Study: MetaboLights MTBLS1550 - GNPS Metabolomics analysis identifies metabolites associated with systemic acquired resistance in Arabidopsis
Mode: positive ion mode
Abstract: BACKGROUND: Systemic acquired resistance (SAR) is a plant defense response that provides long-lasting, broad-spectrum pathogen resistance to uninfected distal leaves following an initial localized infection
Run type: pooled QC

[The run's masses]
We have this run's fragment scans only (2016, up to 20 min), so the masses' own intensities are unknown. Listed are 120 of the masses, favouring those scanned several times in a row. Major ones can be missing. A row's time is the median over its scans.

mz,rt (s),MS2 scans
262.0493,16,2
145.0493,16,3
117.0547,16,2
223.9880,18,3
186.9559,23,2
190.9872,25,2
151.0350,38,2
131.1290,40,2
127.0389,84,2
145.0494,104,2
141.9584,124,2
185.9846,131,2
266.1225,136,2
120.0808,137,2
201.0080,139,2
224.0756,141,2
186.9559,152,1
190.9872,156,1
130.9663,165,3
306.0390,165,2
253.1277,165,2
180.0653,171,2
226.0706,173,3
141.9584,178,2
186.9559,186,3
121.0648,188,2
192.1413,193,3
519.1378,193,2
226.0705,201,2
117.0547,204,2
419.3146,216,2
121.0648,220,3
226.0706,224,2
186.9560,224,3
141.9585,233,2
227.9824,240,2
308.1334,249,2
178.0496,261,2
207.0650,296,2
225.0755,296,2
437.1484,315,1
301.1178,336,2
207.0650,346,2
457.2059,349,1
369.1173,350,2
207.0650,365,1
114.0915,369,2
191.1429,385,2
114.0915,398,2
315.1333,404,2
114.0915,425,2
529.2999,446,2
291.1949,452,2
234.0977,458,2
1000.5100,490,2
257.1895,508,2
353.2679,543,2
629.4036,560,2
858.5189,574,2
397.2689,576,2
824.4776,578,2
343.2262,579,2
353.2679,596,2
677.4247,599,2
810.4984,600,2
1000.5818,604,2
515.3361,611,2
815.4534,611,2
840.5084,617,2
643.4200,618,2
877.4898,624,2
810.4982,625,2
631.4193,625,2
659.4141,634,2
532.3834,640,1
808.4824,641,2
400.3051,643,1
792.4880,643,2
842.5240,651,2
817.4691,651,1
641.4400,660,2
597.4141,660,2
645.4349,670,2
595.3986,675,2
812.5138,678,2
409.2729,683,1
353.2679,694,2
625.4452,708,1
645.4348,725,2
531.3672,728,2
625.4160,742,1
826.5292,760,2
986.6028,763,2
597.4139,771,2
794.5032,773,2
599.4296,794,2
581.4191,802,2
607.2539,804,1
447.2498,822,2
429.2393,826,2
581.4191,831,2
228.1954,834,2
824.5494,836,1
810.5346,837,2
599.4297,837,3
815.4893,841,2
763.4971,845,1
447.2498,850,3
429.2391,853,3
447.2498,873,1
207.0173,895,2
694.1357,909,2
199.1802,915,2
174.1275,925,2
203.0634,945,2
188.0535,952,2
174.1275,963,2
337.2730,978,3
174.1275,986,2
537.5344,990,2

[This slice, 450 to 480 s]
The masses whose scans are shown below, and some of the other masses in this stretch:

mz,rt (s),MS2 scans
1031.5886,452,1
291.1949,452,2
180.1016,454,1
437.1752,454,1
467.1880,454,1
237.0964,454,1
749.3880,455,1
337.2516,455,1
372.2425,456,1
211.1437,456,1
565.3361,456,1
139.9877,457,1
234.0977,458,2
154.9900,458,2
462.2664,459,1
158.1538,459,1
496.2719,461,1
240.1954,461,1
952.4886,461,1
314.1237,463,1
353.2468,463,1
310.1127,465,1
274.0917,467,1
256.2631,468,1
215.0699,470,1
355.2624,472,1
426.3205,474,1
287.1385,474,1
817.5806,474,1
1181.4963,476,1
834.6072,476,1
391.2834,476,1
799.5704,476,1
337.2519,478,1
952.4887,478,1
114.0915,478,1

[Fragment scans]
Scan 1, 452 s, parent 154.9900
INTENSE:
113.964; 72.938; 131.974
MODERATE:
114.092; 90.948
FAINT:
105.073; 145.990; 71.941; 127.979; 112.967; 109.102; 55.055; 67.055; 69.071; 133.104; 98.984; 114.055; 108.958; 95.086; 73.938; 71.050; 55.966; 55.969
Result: Likely inorganic or metal-containing ion. (p = 0.80)

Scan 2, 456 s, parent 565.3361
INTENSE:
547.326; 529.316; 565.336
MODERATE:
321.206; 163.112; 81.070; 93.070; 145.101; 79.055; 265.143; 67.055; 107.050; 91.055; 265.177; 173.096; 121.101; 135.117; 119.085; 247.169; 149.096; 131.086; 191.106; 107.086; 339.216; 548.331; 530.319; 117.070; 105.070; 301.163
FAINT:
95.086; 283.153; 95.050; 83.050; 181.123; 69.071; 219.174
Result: Ion formula probably C31H49O9+. (p = 0.70).
Fragment ions: m/z 67.055 C5H7+; m/z 69.071 C5H9+; m/z 79.055 C6H7+; m/z 81.070 C6H9+; m/z 83.050 C5H7O+; m/z 91.055 C7H7+; m/z 93.070 C7H9+; m/z 95.050 C6H7O+; m/z 95.086 C7H11+; m/z 105.070 C8H9+; m/z 107.050 C7H7O+; m/z 107.086 C8H11+; m/z 117.070 C9H9+; m/z 119.085 C9H11+; m/z 121.101 C9H13+; m/z 131.086 C10H11+; m/z 135.117 C10H15+; m/z 145.101 C11H13+; m/z 149.096 C10H13O+; m/z 163.112 C11H15O+; m/z 173.096 C12H13O+; m/z 181.123 C11H17O2+; m/z 191.106 C12H15O2+; m/z 219.174 C15H23O+; m/z 247.169 C16H23O2+; m/z 265.143 C15H21O4+; m/z 321.206 C19H29O4+; m/z 339.216 C19H31O5+; m/z 529.316 C31H45O7+ (2 H2O lost); m/z 547.326 C31H47O8+ (H2O lost); m/z 565.336 C31H49O9+ (precursor)

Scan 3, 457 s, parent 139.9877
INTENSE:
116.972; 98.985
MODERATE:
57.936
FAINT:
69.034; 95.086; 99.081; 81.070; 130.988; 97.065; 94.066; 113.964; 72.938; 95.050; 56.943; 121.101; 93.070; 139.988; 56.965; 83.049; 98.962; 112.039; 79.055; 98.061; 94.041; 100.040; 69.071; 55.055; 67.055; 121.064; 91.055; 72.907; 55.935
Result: Not annotated.

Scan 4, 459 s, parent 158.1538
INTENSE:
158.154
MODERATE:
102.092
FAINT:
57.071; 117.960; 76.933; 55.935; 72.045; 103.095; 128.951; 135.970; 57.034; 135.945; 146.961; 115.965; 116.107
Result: Likely formula C9H19NO ([M+H]+, ion C9H20NO+). (p = 0.95).
Fragment ions: m/z 57.071 C4H9+ (C5H11NO lost); m/z 72.045 C3H6NO+ (C6H14 lost); m/z 102.092 C5H12NO+ (C4H8 lost); m/z 158.154 C9H20NO+ (precursor)

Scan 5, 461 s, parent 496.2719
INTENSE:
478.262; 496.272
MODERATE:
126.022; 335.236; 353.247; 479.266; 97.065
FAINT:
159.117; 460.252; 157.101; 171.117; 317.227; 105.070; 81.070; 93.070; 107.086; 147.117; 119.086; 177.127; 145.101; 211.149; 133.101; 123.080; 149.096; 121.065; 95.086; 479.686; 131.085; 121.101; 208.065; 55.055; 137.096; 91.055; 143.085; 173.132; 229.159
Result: The ion is C26H42NO6S+. (p = 1.00). Class: Steroids and steroid derivatives.
Ranked candidates for C26H41NO6S [M+H]+: CC(CCC(=O)NCCS(=O)(=O)O)C1CCC2C3C(=O)C=C4CC(O)CCC4(C)C3CCC12C (in silico) (0.04); CC(CCC(=O)NCCS(=O)(=O)O)C1CCC2C3=CCC4CC(O)CCC4(C)C3CC(=O)C21C (in silico) (0.04); CC(CCC(=O)NCCS(=O)(=O)O)C1CCC2C3=C(C(=O)CC21C)C1(C)CCC(O)CC1CC3 (in silico) (0.03); none of these (0.89)
Fragment ions: m/z 55.055 C4H7+; m/z 81.070 C6H9+; m/z 91.055 C7H7+; m/z 93.070 C7H9+; m/z 95.086 C7H11+; m/z 97.065 C6H9O+; m/z 105.070 C8H9+; m/z 107.086 C8H11+; m/z 119.086 C9H11+; m/z 121.065 C8H9O+; m/z 121.101 C9H13+; m/z 123.080 C8H11O+; m/z 126.022 C2H8NO3S+; m/z 131.085 C10H11+; m/z 133.101 C10H13+; m/z 137.096 C9H13O+; m/z 143.085 C11H11+; m/z 145.101 C11H13+; m/z 147.117 C11H15+; m/z 149.096 C10H13O+; m/z 157.101 C12H13+; m/z 159.117 C12H15+; m/z 171.117 C13H15+; m/z 173.132 C13H17+; m/z 177.127 C12H17O+; m/z 208.065 C7H14NO4S+; m/z 211.149 C16H19+; m/z 317.227 C24H29+; m/z 460.252 C26H38NO4S+ (2 H2O lost); m/z 478.262 C26H40NO5S+ (H2O lost); m/z 496.272 C26H42NO6S+ (precursor)

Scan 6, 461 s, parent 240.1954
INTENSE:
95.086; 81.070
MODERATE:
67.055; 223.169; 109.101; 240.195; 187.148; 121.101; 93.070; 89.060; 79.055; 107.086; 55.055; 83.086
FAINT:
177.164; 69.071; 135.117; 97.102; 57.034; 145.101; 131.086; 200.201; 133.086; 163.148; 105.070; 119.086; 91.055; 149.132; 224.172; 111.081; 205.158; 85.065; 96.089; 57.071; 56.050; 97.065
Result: The ion is C14H26NO2+. (p = 0.99).
Fragment ions: m/z 55.055 C4H7+ (C10H19NO2 lost); m/z 57.034 C3H5O+ (C11H21NO lost); m/z 57.071 C4H9+ (C10H17NO2 lost); m/z 67.055 C5H7+ (C9H19NO2 lost); m/z 69.071 C5H9+ (C9H17NO2 lost); m/z 79.055 C6H7+ (C8H19NO2 lost); m/z 81.070 C6H9+ (C8H17NO2 lost); m/z 83.086 C6H11+ (C8H15NO2 lost); m/z 85.065 C5H9O+ (C9H17NO lost); m/z 91.055 C7H7+; m/z 93.070 C7H9+ (C7H17NO2 lost); m/z 95.086 C7H11+ (C7H15NO2 lost); m/z 97.102 C7H13+ (C7H13NO2 lost); m/z 105.070 C8H9+; m/z 107.086 C8H11+ (C6H15NO2 lost); m/z 109.101 C8H13+ (C6H13NO2 lost); m/z 111.081 C7H11O+ (C7H15NO lost); m/z 119.086 C9H11+; m/z 121.101 C9H13+ (C5H13NO2 lost); m/z 131.086 C10H11+; m/z 135.117 C10H15+ (C4H11NO2 lost); m/z 145.101 C11H13+; m/z 149.132 C11H17+ (C3H9NO2 lost); m/z 163.148 C12H19+ (C2H7NO2 lost); m/z 177.164 C13H21+ (CH5NO2 lost); m/z 187.148 C14H19+ (2 H2O + NH3 lost); m/z 205.158 C14H21O+ (H2O + NH3 lost); m/z 223.169 C14H23O2+ (NH3 lost); m/z 240.195 C14H26NO2+ (precursor)

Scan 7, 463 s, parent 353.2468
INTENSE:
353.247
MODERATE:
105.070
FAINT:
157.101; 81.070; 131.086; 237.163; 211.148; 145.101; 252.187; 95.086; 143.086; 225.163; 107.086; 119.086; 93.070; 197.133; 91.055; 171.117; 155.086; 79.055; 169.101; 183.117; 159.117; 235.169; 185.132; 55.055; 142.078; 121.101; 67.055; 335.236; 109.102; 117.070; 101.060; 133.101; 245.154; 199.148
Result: The ion is C24H33O2+. (p = 0.99). Class: Steroids and steroid derivatives.
Fragment ions: m/z 55.055 C4H7+; m/z 67.055 C5H7+; m/z 79.055 C6H7+; m/z 81.070 C6H9+; m/z 91.055 C7H7+; m/z 93.070 C7H9+; m/z 95.086 C7H11+; m/z 101.060 C5H9O2+; m/z 105.070 C8H9+; m/z 107.086 C8H11+; m/z 109.102 C8H13+; m/z 117.070 C9H9+; m/z 119.086 C9H11+; m/z 121.101 C9H13+; m/z 131.086 C10H11+; m/z 133.101 C10H13+; m/z 142.078 C11H10+•; m/z 143.086 C11H11+; m/z 145.101 C11H13+; m/z 155.086 C12H11+ (C12H22O2 lost); m/z 157.101 C12H13+ (C12H20O2 lost); m/z 159.117 C12H15+ (C12H18O2 lost); m/z 169.101 C13H13+ (C11H20O2 lost); m/z 171.117 C13H15+ (C11H18O2 lost); m/z 183.117 C14H15+ (C10H18O2 lost); m/z 185.132 C14H17+ (C10H16O2 lost); m/z 197.133 C15H17+ (C9H16O2 lost); m/z 199.148 C15H19+ (C9H14O2 lost); m/z 211.148 C16H19+ (C8H14O2 lost); m/z 225.163 C17H21+ (C7H12O2 lost); m/z 235.169 C15H23O2+ (C9H10 lost); m/z 237.163 C18H21+ (C6H12O2 lost); m/z 245.154 C16H21O2+ (C8H12 lost); m/z 252.187 C19H24+•; m/z 353.247 C24H33O2+ (precursor)

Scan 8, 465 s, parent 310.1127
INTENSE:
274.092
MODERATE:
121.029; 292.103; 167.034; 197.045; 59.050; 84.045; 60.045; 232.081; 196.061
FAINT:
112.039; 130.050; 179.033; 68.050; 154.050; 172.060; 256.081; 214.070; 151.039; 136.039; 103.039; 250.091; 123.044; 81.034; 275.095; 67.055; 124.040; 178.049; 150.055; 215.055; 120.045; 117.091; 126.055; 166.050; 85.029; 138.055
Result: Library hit: N-acetylneuraminate; C11H19NO9; [M+H]+; CC(=O)NC1C(O)CC(O)(C(=O)O)OC1C(O)C(O)CO. Alternative with the same formula: Aceneuramic acid (CC(=O)NC(C(O)CC(=O)C(=O)O)C(O)C(O)C(O)CO). Class: Organic oxygen compounds > Organooxygen compounds.
Fragment ions: m/z 60.045 C2H6NO+; m/z 68.050 C4H6N+; m/z 81.034 C5H5O+; m/z 84.045 C4H6NO+; m/z 85.029 C4H5O2+; m/z 103.039 C4H7O3+; m/z 112.039 C5H6NO2+ (C6H14O7 lost); m/z 120.045 C7H6NO+; m/z 121.029 C7H5O2+; m/z 123.044 C7H7O2+; m/z 124.040 C6H6NO2+; m/z 126.055 C6H8NO2+ (C5H12O7 lost); m/z 130.050 C5H8NO3+ (C6H12O6 lost); m/z 136.039 C7H6NO2+; m/z 138.055 C7H8NO2+; m/z 150.055 C8H8NO2+; m/z 151.039 C8H7O3+; m/z 154.050 C7H8NO3+; m/z 166.050 C8H8NO3+; m/z 167.034 C8H7O4+; m/z 172.060 C7H10NO4+ (C4H10O5 lost); m/z 178.049 C9H8NO3+; m/z 179.033 C9H7O4+; m/z 196.061 C9H10NO4+; m/z 197.045 C9H9O5+; m/z 214.070 C9H12NO5+; m/z 215.055 C9H11O6+; m/z 232.081 C9H14NO6+ (C2H6O3 lost); m/z 274.092 C11H16NO7+ (2 H2O lost); m/z 292.103 C11H18NO8+ (H2O lost)

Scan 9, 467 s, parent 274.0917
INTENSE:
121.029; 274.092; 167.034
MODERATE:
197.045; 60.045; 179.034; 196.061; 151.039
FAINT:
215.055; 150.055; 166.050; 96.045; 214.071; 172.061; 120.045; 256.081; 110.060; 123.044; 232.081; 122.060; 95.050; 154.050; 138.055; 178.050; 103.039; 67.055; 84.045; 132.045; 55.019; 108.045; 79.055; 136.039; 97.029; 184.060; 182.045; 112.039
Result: The ion is C11H16NO7+. (p = 1.00). Class: Organooxygen compounds.
Fragment ions: m/z 55.019 C3H3O+; m/z 60.045 C2H6NO+; m/z 67.055 C5H7+; m/z 79.055 C6H7+ (C5H9NO7 lost); m/z 84.045 C4H6NO+ (C7H10O6 lost); m/z 95.050 C6H7O+ (C5H9NO6 lost); m/z 96.045 C5H6NO+ (C6H10O6 lost); m/z 97.029 C5H5O2+ (C6H11NO5 lost); m/z 103.039 C4H7O3+ (C7H9NO4 lost); m/z 108.045 C6H6NO+ (C5H10O6 lost); m/z 110.060 C6H8NO+ (C5H8O6 lost); m/z 112.039 C5H6NO2+ (C6H10O5 lost); m/z 120.045 C7H6NO+ (C4H10O6 lost); m/z 121.029 C7H5O2+ (C4H11NO5 lost); m/z 122.060 C7H8NO+ (C4H8O6 lost); m/z 123.044 C7H7O2+ (C4H9NO5 lost); m/z 132.045 C8H6NO+; m/z 136.039 C7H6NO2+ (C4H10O5 lost); m/z 138.055 C7H8NO2+ (C4H8O5 lost); m/z 150.055 C8H8NO2+ (C3H8O5 lost); m/z 151.039 C8H7O3+ (C3H9NO4 lost); m/z 154.050 C7H8NO3+ (C4H8O4 lost); m/z 166.050 C8H8NO3+ (C3H8O4 lost); m/z 167.034 C8H7O4+ (C3H9NO3 lost); m/z 172.061 C7H10NO4+ (C4H6O3 lost); m/z 178.050 C9H8NO3+; m/z 179.034 C9H7O4+; m/z 182.045 C8H8NO4+ (C3H8O3 lost); m/z 184.060 C8H10NO4+ (C3H6O3 lost); m/z 196.061 C9H10NO4+ (C2H6O3 lost); m/z 197.045 C9H9O5+ (C2H7NO2 lost); m/z 214.071 C9H12NO5+ (C2H4O2 lost); m/z 215.055 C9H11O6+ (C2H5NO lost); m/z 256.081 C11H14NO6+ (H2O lost); m/z 274.092 C11H16NO7+ (precursor)

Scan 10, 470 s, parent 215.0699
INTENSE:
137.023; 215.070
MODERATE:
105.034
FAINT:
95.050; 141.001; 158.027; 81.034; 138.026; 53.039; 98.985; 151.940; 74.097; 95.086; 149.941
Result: The ion is C13H11O3+. (p = 1.00). Class: Benzene and substituted derivatives.
Fragment ions: m/z 95.050 C6H7O+ (C7H4O2 lost); m/z 105.034 C7H5O+ (C6H6O2 lost); m/z 137.023 C7H5O3+ (C6H6 lost); m/z 215.070 C13H11O3+ (precursor)

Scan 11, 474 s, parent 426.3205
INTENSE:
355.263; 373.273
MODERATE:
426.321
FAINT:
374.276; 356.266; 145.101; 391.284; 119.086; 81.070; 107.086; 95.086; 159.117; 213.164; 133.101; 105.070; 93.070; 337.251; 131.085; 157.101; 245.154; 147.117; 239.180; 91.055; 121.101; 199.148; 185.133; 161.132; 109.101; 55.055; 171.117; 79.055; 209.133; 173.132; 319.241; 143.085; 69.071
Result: [M+NH4]+, C24H40O5, CC(CCC(=O)O)C1CCC2C3C(O)CC4CC(O)CCC4(C)C3CC(O)C12C, cholic acid [level 2]. Compound class: Lipids and lipid-like molecules > Steroids and steroid derivatives.
Fragment ions: m/z 79.055 C6H7+; m/z 81.070 C6H9+; m/z 93.070 C7H9+; m/z 95.086 C7H11+; m/z 105.070 C8H9+; m/z 107.086 C8H11+; m/z 119.086 C9H11+; m/z 121.101 C9H13+; m/z 131.085 C10H11+; m/z 133.101 C10H13+; m/z 143.085 C11H11+; m/z 145.101 C11H13+; m/z 147.117 C11H15+; m/z 157.101 C12H13+; m/z 159.117 C12H15+; m/z 161.132 C12H17+; m/z 171.117 C13H15+; m/z 173.132 C13H17+; m/z 185.133 C14H17+; m/z 199.148 C15H19+; m/z 209.133 C16H17+; m/z 213.164 C16H21+; m/z 355.263 C24H35O2+; m/z 373.273 C24H37O3+ (2 H2O + NH3 lost); m/z 391.284 C24H39O4+ (H2O + NH3 lost); m/z 426.321 C24H44NO5+ (precursor)

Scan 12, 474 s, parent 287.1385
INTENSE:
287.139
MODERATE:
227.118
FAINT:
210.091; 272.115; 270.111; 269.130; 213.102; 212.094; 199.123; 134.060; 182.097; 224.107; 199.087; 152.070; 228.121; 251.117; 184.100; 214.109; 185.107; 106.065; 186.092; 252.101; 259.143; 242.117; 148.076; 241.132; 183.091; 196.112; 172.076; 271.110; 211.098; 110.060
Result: Likely formula C16H18N2O3 ([M+H]+, ion C16H19N2O3+). (p = 0.98).
Ranked candidates for C16H18N2O3 [M+H]+: C=CC1=C(C)C(=O)NC1=Cc1[nH]cc(CCC(=O)O)c1C (0.08); C=CC1=C(C)C(=Cc2[nH]cc(CCC(=O)O)c2C)NC1=O (0.07); none of these (0.85)
Fragment ions: m/z 106.065 C7H8N+ (C9H11NO3 lost); m/z 134.060 C8H8NO+ (C8H11NO2 lost); m/z 152.070 C8H10NO2+ (C8H9NO lost); m/z 182.097 C13H12N+ (C3H7NO3 lost); m/z 185.107 C12H13N2+ (C4H6O3 lost); m/z 199.087 C12H11N2O+ (C4H8O2 lost); m/z 199.123 C13H15N2+ (C3H4O3 lost); m/z 210.091 C14H12NO+ (C2H7NO2 lost); m/z 212.094 C13H12N2O+•; m/z 213.102 C13H13N2O+ (C3H6O2 lost); m/z 224.107 C15H14NO+ (CH5NO2 lost); m/z 227.118 C14H15N2O+ (C2H4O2 lost); m/z 269.130 C16H17N2O2+ (H2O lost); m/z 272.115 C15H16N2O3+•; m/z 287.139 C16H19N2O3+ (precursor)

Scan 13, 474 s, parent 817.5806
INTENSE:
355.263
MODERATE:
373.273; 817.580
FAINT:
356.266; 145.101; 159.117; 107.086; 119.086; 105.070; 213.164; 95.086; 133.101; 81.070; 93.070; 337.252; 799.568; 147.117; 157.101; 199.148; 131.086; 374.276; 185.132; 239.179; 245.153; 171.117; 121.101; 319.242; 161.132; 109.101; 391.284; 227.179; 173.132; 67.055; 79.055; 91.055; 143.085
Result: Comes out with scan 11, and together they fit one molecule, C24H40O5, as [M+NH4]+ there and [2M+H]+ here. That would make the ion C48H81O10+.
Fragment ions: m/z 81.070 C6H9+; m/z 93.070 C7H9+; m/z 95.086 C7H11+; m/z 105.070 C8H9+; m/z 107.086 C8H11+; m/z 119.086 C9H11+; m/z 121.101 C9H13+; m/z 131.086 C10H11+; m/z 133.101 C10H13+; m/z 145.101 C11H13+; m/z 147.117 C11H15+; m/z 157.101 C12H13+; m/z 159.117 C12H15+; m/z 171.117 C13H15+; m/z 185.132 C14H17+; m/z 199.148 C15H19+; m/z 213.164 C16H21+; m/z 239.179 C18H23+; m/z 245.153 C16H21O2+; m/z 337.252 C24H33O+; m/z 355.263 C24H35O2+; m/z 373.273 C24H37O3+; m/z 817.580 C48H81O10+ (precursor)

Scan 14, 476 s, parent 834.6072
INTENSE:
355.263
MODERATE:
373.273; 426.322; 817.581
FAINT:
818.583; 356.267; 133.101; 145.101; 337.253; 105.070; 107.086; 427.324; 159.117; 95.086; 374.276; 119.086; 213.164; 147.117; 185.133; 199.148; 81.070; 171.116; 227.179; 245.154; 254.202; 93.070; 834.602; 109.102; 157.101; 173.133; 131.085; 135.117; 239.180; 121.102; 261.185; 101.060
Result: Appears at about the same time as scan 11, and together they fit one molecule, C24H40O5, as [M+NH4]+ there and [2M+NH4]+ here. So this ion is probably C48H84NO10+.
Fragment ions: m/z 81.070 C6H9+; m/z 95.086 C7H11+; m/z 105.070 C8H9+; m/z 107.086 C8H11+; m/z 119.086 C9H11+; m/z 133.101 C10H13+; m/z 145.101 C11H13+; m/z 147.117 C11H15+; m/z 159.117 C12H15+; m/z 185.133 C14H17+; m/z 199.148 C15H19+; m/z 213.164 C16H21+; m/z 337.253 C24H33O+; m/z 355.263 C24H35O2+; m/z 373.273 C24H37O3+; m/z 426.322 C24H44NO5+; m/z 817.581 C48H81O10+ (NH3 lost); m/z 834.602 C48H84NO10+ (precursor)

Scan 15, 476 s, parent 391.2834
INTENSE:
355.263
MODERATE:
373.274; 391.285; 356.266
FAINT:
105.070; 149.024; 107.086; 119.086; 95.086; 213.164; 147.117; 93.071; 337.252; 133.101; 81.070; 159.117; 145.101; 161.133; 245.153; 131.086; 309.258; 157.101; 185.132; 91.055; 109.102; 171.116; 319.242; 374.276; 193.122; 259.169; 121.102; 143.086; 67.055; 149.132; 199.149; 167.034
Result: Neutral formula C24H40O5 ([M+H-H2O]+); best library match cholic acid, SMILES C(CC(C)C1CCC2C3C(O)CC4CC(O)CCC4(C)C3CC(O)C12C)C(=O)O. Compound class: Lipids and lipid-like molecules / Steroids and steroid derivatives.
Fragment ions: m/z 67.055 C5H7+; m/z 81.070 C6H9+; m/z 91.055 C7H7+; m/z 93.071 C7H9+; m/z 95.086 C7H11+; m/z 105.070 C8H9+; m/z 107.086 C8H11+; m/z 109.102 C8H13+; m/z 119.086 C9H11+; m/z 121.102 C9H13+; m/z 131.086 C10H11+; m/z 133.101 C10H13+; m/z 143.086 C11H11+; m/z 145.101 C11H13+; m/z 147.117 C11H15+; m/z 149.132 C11H17+; m/z 157.101 C12H13+; m/z 159.117 C12H15+; m/z 161.133 C12H17+; m/z 185.132 C14H17+; m/z 199.149 C15H19+ (C9H20O4 lost); m/z 213.164 C16H21+ (C8H18O4 lost); m/z 245.153 C16H21O2+ (C8H18O2 lost); m/z 259.169 C17H23O2+ (C7H16O2 lost); m/z 309.258 C23H33+; m/z 355.263 C24H35O2+ (2 H2O lost); m/z 373.274 C24H37O3+ (H2O lost); m/z 391.285 C24H39O4+ (precursor)

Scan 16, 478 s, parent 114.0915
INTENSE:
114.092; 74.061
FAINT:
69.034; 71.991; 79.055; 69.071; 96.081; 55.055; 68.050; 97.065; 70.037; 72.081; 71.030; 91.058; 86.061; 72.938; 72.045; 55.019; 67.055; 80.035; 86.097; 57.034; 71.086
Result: The ion is C6H12NO+. (p = 0.99).
Fragment ions: m/z 55.055 C4H7+ (C2H5NO lost); m/z 68.050 C4H6N+ (C2H6O lost); m/z 69.034 C4H5O+ (C2H7N lost); m/z 69.071 C5H9+ (CH3NO lost); m/z 74.061 C3H8NO+ (C3H4 lost); m/z 79.055 C6H7+ (H2O + NH3 lost); m/z 96.081 C6H10N+ (H2O lost); m/z 97.065 C6H9O+ (NH3 lost); m/z 114.092 C6H12NO+ (precursor)

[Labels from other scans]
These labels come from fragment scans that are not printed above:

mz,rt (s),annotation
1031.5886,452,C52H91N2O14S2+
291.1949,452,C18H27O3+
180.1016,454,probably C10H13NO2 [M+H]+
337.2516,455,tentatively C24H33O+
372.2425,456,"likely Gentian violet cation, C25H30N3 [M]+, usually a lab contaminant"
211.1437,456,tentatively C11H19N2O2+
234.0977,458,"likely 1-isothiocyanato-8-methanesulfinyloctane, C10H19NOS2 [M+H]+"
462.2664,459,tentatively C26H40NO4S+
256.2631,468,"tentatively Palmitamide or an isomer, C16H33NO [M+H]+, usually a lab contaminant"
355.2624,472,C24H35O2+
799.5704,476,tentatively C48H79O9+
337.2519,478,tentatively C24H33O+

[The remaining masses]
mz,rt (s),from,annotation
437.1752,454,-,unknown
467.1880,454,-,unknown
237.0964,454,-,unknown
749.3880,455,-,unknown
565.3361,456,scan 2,tentatively C31H49O9+
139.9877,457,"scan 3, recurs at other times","unknown (perhaps background, or a peak's tail)"
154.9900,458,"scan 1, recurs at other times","probably an inorganic or metal-containing ion (perhaps background, or a peak's tail)"
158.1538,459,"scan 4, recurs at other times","probably C9H19NO [M+H]+ (perhaps background, or a peak's tail)"
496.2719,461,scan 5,C26H42NO6S+
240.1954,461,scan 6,C14H26NO2+
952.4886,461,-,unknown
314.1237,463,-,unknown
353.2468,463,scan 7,C24H33O2+
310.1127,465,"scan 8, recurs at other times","putatively N-acetylneuraminate or an isomer, C11H19NO9 [M+H]+ (perhaps background, or a peak's tail)"
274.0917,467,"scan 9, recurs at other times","C11H16NO7+ (perhaps background, or a peak's tail)"
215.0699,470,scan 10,C13H11O3+
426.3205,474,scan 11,"putatively cholic acid, C24H40O5 [M+NH4]+"
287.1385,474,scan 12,probably C16H18N2O3 [M+H]+
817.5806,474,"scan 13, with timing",probably [2M+H]+ of the molecule that gives 426.3205 (putatively cholic acid)
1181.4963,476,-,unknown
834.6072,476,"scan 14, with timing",probably [2M+NH4]+ of the molecule that gives 426.3205 (putatively cholic acid)
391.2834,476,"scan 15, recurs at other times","putatively cholic acid, C24H40O5 [M+H-H2O]+ (perhaps background, or a peak's tail)"
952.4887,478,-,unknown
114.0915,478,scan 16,C6H12NO+

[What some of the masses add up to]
- At 474 s, 3 masses probably come from one molecule, putatively cholic acid (C24H40O5): 426.3205 [M+NH4]+, 817.5806 [2M+H]+ and 834.6072 [2M+NH4]+.